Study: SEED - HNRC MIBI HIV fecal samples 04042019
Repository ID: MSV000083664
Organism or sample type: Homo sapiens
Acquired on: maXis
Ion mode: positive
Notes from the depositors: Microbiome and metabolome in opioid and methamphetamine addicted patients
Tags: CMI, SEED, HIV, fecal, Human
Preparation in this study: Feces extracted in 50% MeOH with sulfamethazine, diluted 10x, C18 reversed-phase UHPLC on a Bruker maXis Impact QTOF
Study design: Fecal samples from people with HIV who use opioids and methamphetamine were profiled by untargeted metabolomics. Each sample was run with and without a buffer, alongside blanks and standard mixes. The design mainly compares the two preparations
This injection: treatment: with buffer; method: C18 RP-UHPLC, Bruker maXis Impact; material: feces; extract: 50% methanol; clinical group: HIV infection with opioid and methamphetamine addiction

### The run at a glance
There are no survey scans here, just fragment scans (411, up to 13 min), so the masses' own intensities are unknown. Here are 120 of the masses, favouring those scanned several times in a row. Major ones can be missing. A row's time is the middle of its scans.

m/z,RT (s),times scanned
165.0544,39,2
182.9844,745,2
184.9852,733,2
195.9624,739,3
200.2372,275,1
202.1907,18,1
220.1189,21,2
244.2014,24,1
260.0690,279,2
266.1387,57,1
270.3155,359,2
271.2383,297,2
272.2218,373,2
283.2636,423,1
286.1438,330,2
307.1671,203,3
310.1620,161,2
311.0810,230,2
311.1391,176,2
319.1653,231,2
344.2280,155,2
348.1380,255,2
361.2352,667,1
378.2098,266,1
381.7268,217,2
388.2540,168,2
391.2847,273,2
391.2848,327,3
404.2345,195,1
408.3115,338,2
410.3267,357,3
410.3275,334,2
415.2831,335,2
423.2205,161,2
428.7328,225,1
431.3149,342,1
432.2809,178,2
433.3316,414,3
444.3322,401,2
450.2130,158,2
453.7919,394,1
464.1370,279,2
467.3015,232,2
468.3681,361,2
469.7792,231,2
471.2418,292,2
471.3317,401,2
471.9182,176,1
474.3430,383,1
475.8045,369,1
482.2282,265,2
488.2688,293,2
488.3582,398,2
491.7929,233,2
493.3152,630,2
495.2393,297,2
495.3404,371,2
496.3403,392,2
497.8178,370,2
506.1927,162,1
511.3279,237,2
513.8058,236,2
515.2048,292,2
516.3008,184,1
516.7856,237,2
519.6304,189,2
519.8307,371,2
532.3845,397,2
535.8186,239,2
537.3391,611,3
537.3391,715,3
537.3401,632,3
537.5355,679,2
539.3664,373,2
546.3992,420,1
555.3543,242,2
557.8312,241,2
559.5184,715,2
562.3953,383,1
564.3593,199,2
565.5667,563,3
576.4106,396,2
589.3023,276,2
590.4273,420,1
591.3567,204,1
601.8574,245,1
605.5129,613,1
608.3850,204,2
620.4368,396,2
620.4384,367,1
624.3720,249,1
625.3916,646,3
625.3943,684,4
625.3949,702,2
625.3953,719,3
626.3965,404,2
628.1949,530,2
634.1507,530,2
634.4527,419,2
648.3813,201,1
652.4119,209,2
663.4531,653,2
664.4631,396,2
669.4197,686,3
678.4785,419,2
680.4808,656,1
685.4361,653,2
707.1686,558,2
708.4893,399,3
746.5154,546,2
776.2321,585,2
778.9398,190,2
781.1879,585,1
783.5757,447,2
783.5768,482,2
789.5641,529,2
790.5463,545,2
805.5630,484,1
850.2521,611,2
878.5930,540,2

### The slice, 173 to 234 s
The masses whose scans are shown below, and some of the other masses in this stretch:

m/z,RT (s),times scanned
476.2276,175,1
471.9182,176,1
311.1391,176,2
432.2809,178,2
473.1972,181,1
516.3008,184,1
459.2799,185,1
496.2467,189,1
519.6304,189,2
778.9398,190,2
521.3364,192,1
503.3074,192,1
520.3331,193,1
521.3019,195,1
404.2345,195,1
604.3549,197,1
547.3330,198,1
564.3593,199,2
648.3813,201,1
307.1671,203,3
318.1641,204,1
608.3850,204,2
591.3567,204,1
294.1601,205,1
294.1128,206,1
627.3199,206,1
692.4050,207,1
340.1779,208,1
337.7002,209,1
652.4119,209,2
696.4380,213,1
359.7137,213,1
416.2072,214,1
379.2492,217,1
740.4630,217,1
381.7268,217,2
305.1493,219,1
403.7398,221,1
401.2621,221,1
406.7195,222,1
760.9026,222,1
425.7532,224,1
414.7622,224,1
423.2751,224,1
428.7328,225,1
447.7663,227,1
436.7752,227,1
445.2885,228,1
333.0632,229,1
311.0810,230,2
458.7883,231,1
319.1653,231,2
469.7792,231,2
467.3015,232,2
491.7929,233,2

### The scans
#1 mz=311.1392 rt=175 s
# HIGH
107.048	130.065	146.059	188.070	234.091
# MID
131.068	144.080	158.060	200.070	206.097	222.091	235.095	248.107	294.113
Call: [M+H]+ of C18H18N2O3; a weak lead is O=C(O)C(Cc1c[nH]c2ccccc12)NCc1ccc(O)cc1 or something close to it.
Structure candidates for C18H18N2O3 [M+H]+, most likely first: O=C(O)C(Cc1c[nH]c2ccccc12)NCc1ccc(O)cc1 (0.28) | O=C(O)C(Cc1c[nH]c2ccccc12)NCc1ccccc1O (0.04) | something else (0.68)
Fragment ions: 234.091 C16H12NO+ (C2H7NO2 lost) | 222.091 C15H12NO+ (C3H7NO2 lost) | 206.097 C15H12N+ | 200.070 C12H10NO2+ | 188.070 C11H10NO2+ | 158.060 C10H8NO+ | 146.059 C9H8NO+ | 144.080 C10H10N+ | 130.065 C9H8N+ | 107.048 C7H7O+

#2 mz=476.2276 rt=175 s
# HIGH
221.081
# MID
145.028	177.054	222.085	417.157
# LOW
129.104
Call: Best ion formula, uncertain: C25H34NO8+.
Fragment ions: 221.081 C12H13O4+ | 177.054 C10H9O3+ | 145.028 C9H5O2+

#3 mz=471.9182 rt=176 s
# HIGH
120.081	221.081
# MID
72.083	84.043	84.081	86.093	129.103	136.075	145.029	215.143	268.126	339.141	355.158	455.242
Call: Low-mass fragments fit 136.075 C8H10NO+, 120.081 C8H10N+, 84.081 C5H10N+.

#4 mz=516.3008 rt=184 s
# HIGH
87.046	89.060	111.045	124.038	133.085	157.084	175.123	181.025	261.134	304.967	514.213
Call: Best ion formula, uncertain: C22H46NO12+. A better scan would help confirm this.

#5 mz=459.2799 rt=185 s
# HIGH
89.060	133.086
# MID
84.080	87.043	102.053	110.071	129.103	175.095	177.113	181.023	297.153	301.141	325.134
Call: Low-mass fragments fit 110.071 C5H8N3+, 89.060 C4H9O2+, 84.080 C5H10N+.

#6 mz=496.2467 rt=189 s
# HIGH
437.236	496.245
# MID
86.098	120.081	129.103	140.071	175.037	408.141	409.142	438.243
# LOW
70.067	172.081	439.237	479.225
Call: Low-mass fragments fit 140.071 C7H10NO2+, 120.081 C8H10N+.

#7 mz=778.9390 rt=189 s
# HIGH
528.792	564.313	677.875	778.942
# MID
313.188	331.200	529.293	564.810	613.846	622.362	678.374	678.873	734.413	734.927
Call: Unknown.

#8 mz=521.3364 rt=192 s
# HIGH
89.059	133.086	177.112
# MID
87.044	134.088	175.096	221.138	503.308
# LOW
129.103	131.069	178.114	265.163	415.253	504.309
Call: Likely undecaethylene glycol, OCCOCCOCCOCCOCCOCCOCCOCCOCCOCCOCCO (C22H46O12, [M+NH4]+). What was isolated is the M+1 isotope of that ion.

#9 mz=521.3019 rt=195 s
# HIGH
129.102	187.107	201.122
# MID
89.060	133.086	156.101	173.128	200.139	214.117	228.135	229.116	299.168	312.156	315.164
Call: Low-mass fragments fit 173.128 C8H17N2O2+, 156.101 C8H14NO2+, 133.086 C6H13O3+, 129.102 C6H13N2O+, 89.060 C4H9O2+.

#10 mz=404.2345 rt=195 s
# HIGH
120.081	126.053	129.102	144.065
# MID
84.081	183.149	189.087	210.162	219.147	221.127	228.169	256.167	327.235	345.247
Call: Low-mass fragments fit 144.065 C6H10NO3+, 129.102 C6H13N2O+, 120.081 C8H10N+, 84.081 C5H10N+.

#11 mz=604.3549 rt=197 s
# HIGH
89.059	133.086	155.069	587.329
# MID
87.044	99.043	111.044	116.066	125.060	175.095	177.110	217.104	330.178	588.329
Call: Likely formula C26H50O14 ([M+NH4]+, ion C26H54NO14+). A better scan would help confirm this.
Fragment ions: 155.069 C8H11O3+ | 133.086 C6H13O3+ | 125.060 C7H9O2+ | 111.044 C6H7O2+ | 99.043 C5H7O2+ | 89.059 C4H9O2+ | 87.044 C4H7O2+

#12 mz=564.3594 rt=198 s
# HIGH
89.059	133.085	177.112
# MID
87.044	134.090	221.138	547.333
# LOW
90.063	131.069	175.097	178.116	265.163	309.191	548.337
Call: dodecaethylene glycol, C24H50O13, [M+NH4]+, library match (level 2). SMILES C(COCCOCCOCCOCCO)OCCOCCOCCOCCOCCOCCOCCO Stereochemistry is not determined. Belongs to Organic oxygen compounds > Organooxygen compounds.
Fragment ions: 547.333 C24H51O13+ (NH3 lost) | 309.191 C14H29O7+ from *CCOCCOCCOCCOCCOCCOCCO | 265.163 C12H25O6+ from *CCOCCOCCOCCOCCOCCO | 221.138 C10H21O5+ from *CCOCCOCCOCCOCCO | 177.112 C8H17O4+ from *CCOCCOCCOCCO | 175.097 C8H15O4+ | 133.085 C6H13O3+ from *CCOCCOCCO | 131.069 C6H11O3+ | 89.059 C4H9O2+ from *CCOCCO | 87.044 C4H7O2+

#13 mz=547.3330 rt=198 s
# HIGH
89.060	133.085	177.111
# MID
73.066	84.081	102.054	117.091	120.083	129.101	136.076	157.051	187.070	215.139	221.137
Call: Appears at about the same time as scan 12, and the two masses fit one molecule, C24H50O13, as [M+NH4]+ there and [M+H]+ here. Without that clue: Low-mass fragments fit 136.076 C8H10NO+, 133.085 C6H13O3+, 117.091 C6H13O2+, 89.060 C4H9O2+, 84.081 C5H10N+.

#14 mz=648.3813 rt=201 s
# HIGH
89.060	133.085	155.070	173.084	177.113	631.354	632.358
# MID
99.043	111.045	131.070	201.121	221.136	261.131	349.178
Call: Composition C28H58NO15+; not identified further. A better scan would help confirm this.
Fragment ions: 631.354 C28H55O15+ (NH3 lost) | 173.084 C11H11NO+• | 155.070 C8H11O3+ | 133.085 C6H13O3+ | 131.070 C6H11O3+ | 99.043 C5H7O2+ | 89.060 C4H9O2+

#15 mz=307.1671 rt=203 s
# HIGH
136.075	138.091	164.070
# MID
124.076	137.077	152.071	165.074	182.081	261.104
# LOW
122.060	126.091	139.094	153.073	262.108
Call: Composition C19H24NaO2+; not identified further. Another ion of the same compound would help confirm this. Some main peaks are unassigned, so the spectrum may be mixed.

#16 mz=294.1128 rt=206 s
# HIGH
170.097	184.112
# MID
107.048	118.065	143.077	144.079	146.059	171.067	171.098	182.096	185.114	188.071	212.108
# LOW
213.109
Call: Best ion formula, uncertain: C18H16NO3+. Another ion of the same compound would help confirm this.
Fragment ions: 188.071 C11H10NO2+ | 182.096 C13H12N+ | 170.097 C12H12N+ | 146.059 C9H8NO+ | 118.065 C8H8N+ | 107.048 C7H7O+

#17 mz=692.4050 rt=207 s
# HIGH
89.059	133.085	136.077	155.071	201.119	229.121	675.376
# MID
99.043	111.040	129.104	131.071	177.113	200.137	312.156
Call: Best ion formula, uncertain: C30H62NO16+. A better scan would help confirm this.

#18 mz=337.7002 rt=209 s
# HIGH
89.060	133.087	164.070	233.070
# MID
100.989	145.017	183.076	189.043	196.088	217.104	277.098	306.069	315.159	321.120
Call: Low-mass fragments fit 89.060 C4H9O2+.

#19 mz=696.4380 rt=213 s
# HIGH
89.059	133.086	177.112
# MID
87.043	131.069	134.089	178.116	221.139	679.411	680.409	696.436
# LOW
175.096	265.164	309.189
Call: Likely HO-PEG15-OH, OCCOCCOCCOCCOCCOCCOCCOCCOCCOCCOCCOCCOCCOCCOCCO (C30H62O16, [M+NH4]+).
Structure candidates for C30H62O16 [M+NH4]+, most likely first: HO-PEG15-OH, OCCOCCOCCOCCOCCOCCOCCOCCOCCOCCOCCOCCOCCOCCOCCO (0.76) | something else (0.24)
Fragment ions: 696.436 C30H66NO16+ precursor | 679.411 C30H63O16+ (NH3 lost) | 221.139 C10H21O5+ from *CCOCCOCCOCCOCCO | 177.112 C8H17O4+ from *CCOCCOCCOCCO | 175.096 C8H15O4+ | 133.086 C6H13O3+ from *CCOCCOCCO | 131.069 C6H11O3+ | 89.059 C4H9O2+ from *CCOCCO | 87.043 C4H7O2+

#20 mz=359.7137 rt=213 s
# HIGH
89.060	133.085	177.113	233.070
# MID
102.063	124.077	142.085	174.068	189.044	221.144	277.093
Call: Low-mass fragments fit 133.085 C6H13O3+, 89.060 C4H9O2+.

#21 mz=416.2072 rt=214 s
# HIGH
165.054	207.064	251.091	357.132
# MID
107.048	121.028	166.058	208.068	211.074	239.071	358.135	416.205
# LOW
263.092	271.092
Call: Best ion formula, uncertain: C23H30NO6+.
Fragment ions: 416.205 C23H30NO6+ precursor | 357.132 C20H21O6+ (C3H9N lost) | 251.091 C13H15O5+ | 211.074 C14H11O2+ | 207.064 C11H11O4+ | 165.054 C9H9O3+ | 121.028 C7H5O2+ | 107.048 C7H7O+

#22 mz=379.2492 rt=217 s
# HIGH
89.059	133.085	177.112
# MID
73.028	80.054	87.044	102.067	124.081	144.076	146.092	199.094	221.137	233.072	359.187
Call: Best ion formula, uncertain: C22H35O5+. A better scan would help confirm this.
Fragment ions: 87.044 C4H7O2+ | 73.028 C3H5O2+

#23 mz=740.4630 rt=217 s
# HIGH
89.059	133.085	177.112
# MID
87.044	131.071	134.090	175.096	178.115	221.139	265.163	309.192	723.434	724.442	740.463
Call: [M+NH4]+ of C32H66O17; best candidate, uncertain: HO-PEG16-OH, OCCOCCOCCOCCOCCOCCOCCOCCOCCOCCOCCOCCOCCOCCOCCOCCO. Class: Organooxygen compounds.
Structure candidates for C32H66O17 [M+NH4]+, most likely first: HO-PEG16-OH, OCCOCCOCCOCCOCCOCCOCCOCCOCCOCCOCCOCCOCCOCCOCCOCCO (0.69) | something else (0.31)
Fragment ions: 740.463 C32H70NO17+ precursor | 723.434 C32H67O17+ (NH3 lost) | 265.163 C12H25O6+ | 221.139 C10H21O5+ | 177.112 C8H17O4+ | 175.096 C8H15O4+ | 133.085 C6H13O3+ | 131.071 C6H11O3+ | 89.059 C4H9O2+ | 87.044 C4H7O2+

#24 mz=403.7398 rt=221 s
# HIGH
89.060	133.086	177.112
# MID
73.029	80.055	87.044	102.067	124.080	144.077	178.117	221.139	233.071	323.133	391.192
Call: Low-mass fragments fit 144.077 C5H10N3O2+, 133.086 C6H13O3+, 89.060 C4H9O2+, 87.044 C4H7O2+.

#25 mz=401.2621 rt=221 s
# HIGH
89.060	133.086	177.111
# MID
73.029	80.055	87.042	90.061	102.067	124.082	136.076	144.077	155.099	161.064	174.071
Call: Low-mass fragments fit 144.077 C5H10N3O2+, 133.086 C6H13O3+, 89.060 C4H9O2+.

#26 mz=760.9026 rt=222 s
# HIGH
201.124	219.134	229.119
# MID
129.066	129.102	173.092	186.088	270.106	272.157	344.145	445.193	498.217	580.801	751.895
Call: Low-mass fragments fit 173.092 C7H13N2O3+, 129.102 C6H13N2O+.

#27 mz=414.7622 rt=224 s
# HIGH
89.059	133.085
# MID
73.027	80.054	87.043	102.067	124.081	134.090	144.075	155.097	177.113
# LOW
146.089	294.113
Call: Low-mass fragments fit 133.085 C6H13O3+, 89.059 C4H9O2+.

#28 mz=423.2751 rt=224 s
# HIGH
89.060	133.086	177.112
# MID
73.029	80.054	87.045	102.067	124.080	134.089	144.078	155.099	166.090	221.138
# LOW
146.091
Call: Low-mass fragments fit 133.086 C6H13O3+, 89.060 C4H9O2+. Ranked ion formulas (unconfirmed): C24H39O6+ 0.36.

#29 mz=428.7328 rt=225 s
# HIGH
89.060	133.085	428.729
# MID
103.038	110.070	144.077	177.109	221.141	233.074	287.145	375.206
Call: Low-mass fragments fit 133.085 C6H13O3+, 89.060 C4H9O2+.

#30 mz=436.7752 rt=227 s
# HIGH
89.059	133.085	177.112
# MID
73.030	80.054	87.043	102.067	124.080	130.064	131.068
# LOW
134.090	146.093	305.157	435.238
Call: Low-mass fragments fit 133.085 C6H13O3+, 89.059 C4H9O2+.

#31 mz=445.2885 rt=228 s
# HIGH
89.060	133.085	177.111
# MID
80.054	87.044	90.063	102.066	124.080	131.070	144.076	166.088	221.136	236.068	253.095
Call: Low-mass fragments fit 144.076 C5H10N3O2+, 133.085 C6H13O3+, 131.070 C6H11O3+, 102.066 C3H8N3O+, 89.060 C4H9O2+, 87.044 C4H7O2+.

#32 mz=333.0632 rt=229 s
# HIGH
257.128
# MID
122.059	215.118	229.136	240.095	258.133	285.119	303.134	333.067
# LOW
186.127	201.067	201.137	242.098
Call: Composition C12H14N4NaO4S+; not identified further. Another ion of the same compound would help confirm this. Some main peaks are unassigned, so the spectrum may be mixed.

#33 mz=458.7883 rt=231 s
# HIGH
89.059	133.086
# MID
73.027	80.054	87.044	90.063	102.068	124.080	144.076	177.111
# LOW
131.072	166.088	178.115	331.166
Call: Low-mass fragments fit 133.086 C6H13O3+, 89.059 C4H9O2+, 87.044 C4H7O2+.

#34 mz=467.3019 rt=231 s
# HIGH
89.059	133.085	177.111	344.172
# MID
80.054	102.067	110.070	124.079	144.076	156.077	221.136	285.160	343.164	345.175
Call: Low-mass fragments fit 156.077 C6H10N3O2+, 144.076 C5H10N3O2+, 133.085 C6H13O3+, 110.070 C5H8N3+, 89.059 C4H9O2+.

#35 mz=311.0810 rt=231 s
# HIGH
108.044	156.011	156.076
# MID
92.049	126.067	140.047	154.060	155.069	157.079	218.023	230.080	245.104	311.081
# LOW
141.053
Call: Neutral formula C12H14N4O4S ([M+H]+); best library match Sulfadimethoxine, SMILES COc1cc(NS(=O)(=O)c2ccc(N)cc2)nc(OC)n1. The spectrum does not separate it from Sulfadoxine (COc1ncnc(NS(=O)(=O)c2ccc(N)cc2)c1OC).
Fragment ions: 311.081 C12H15N4O4S+ precursor | 218.023 C6H8N3O4S+ (C6H7N lost) | 156.076 C6H10N3O2+ | 156.011 C6H6NO2S+ | 155.069 C6H9N3O2+• | 154.060 C6H8N3O2+ | 141.053 C7H9O3+ | 108.044 C6H6NO+ | 92.049 C6H6N+

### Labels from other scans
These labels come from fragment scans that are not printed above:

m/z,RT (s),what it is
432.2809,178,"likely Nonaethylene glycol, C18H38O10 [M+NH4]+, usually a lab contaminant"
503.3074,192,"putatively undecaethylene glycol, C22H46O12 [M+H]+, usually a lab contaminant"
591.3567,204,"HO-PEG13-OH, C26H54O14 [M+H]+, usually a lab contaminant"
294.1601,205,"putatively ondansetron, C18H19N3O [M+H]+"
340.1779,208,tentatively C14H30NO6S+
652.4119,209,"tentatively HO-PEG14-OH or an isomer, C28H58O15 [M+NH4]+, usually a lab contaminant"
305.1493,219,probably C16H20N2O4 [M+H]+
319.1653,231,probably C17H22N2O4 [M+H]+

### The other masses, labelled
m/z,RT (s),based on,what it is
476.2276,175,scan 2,tentatively C25H34NO8+
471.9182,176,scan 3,unlabelled
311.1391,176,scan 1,"tentatively O=C(O)C(Cc1c[nH]c2ccccc12)NCc1ccc(O)cc1 or an isomer, C18H18N2O3 [M+H]+"
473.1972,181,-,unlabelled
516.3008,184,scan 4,tentatively C22H46NO12+
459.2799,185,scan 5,unlabelled
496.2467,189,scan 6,unlabelled
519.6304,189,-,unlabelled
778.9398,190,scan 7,unlabelled
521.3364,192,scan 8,perhaps an isotope peak of C22H50NO12+
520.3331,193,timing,"probably [M+NH4]+ of the molecule that gives 503.3074 (putatively undecaethylene glycol), usually a lab contaminant"
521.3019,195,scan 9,unlabelled
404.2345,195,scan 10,unlabelled
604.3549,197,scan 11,probably C26H50O14 [M+NH4]+
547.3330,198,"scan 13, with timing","probably [M+H]+ of the molecule that gives 564.3593 (putatively dodecaethylene glycol), usually a lab contaminant"
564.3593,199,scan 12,"putatively dodecaethylene glycol, C24H50O13 [M+NH4]+, usually a lab contaminant"
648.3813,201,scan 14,probably C28H58NO15+
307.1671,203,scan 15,probably C19H24NaO2+ (the spectrum may be mixed)
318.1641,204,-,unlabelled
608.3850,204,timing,"probably [M+NH4]+ of the molecule that gives 591.3567 (HO-PEG13-OH), usually a lab contaminant"
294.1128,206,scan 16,tentatively C18H16NO3+
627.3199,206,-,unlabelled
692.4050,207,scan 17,tentatively C30H62NO16+
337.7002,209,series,"likely an ethoxylated polymer, one of a series with steps of C2H4O"
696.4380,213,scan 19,"likely HO-PEG15-OH, C30H62O16 [M+NH4]+, usually a lab contaminant"
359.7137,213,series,"likely an ethoxylated polymer, one of a series with steps of C2H4O"
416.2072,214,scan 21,tentatively C23H30NO6+
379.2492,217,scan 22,"tentatively C22H35O5+, in a PEG-type series, so probably a contaminant"
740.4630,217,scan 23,"tentatively HO-PEG16-OH, C32H66O17 [M+NH4]+, usually a lab contaminant"
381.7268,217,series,"likely an ethoxylated polymer, one of a series with steps of C2H4O"
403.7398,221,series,"likely an ethoxylated polymer, one of a series with steps of C2H4O"
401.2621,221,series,"likely an ethoxylated polymer, one of a series with steps of C2H4O"
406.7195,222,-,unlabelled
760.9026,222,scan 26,unlabelled
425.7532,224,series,"likely an ethoxylated polymer, one of a series with steps of C2H4O"
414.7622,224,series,"likely an ethoxylated polymer, one of a series with steps of C2H4O"
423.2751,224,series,"likely an ethoxylated polymer, one of a series with steps of C2H4O"
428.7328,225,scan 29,unlabelled
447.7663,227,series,"likely an ethoxylated polymer, one of a series with steps of C2H4O"
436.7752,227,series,"likely an ethoxylated polymer, one of a series with steps of C2H4O"
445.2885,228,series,"likely an ethoxylated polymer, one of a series with steps of C2H4O"
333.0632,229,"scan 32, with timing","probably [M+Na]+ of the molecule that gives 311.0810 (putatively Sulfadimethoxine or an isomer), often an added standard"
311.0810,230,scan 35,"putatively Sulfadimethoxine or an isomer, C12H14N4O4S [M+H]+, often an added standard"
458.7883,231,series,"likely an ethoxylated polymer, one of a series with steps of C2H4O"
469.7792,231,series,"likely an ethoxylated polymer, one of a series with steps of C2H4O"
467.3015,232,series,"likely an ethoxylated polymer, one of a series with steps of C2H4O"
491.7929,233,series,"likely an ethoxylated polymer, one of a series with steps of C2H4O"

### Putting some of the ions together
- At 192 s, 2 masses probably come from one molecule, putatively undecaethylene glycol (C22H46O12), usually a lab contaminant: 503.3074 [M+H]+ and 520.3331 [M+NH4]+.
- At 199 s, 2 masses probably come from one molecule, putatively dodecaethylene glycol (C24H50O13), usually a lab contaminant: 564.3593 [M+NH4]+ and 547.3330 [M+H]+.
- At 204 s, 2 masses probably come from one molecule, HO-PEG13-OH (C26H54O14), usually a lab contaminant: 591.3567 [M+H]+ and 608.3850 [M+NH4]+.
- At 230 s, 2 masses probably come from one molecule, putatively Sulfadimethoxine or an isomer (C12H14N4O4S), often an added standard: 311.0810 [M+H]+ and 333.0632 [M+Na]+.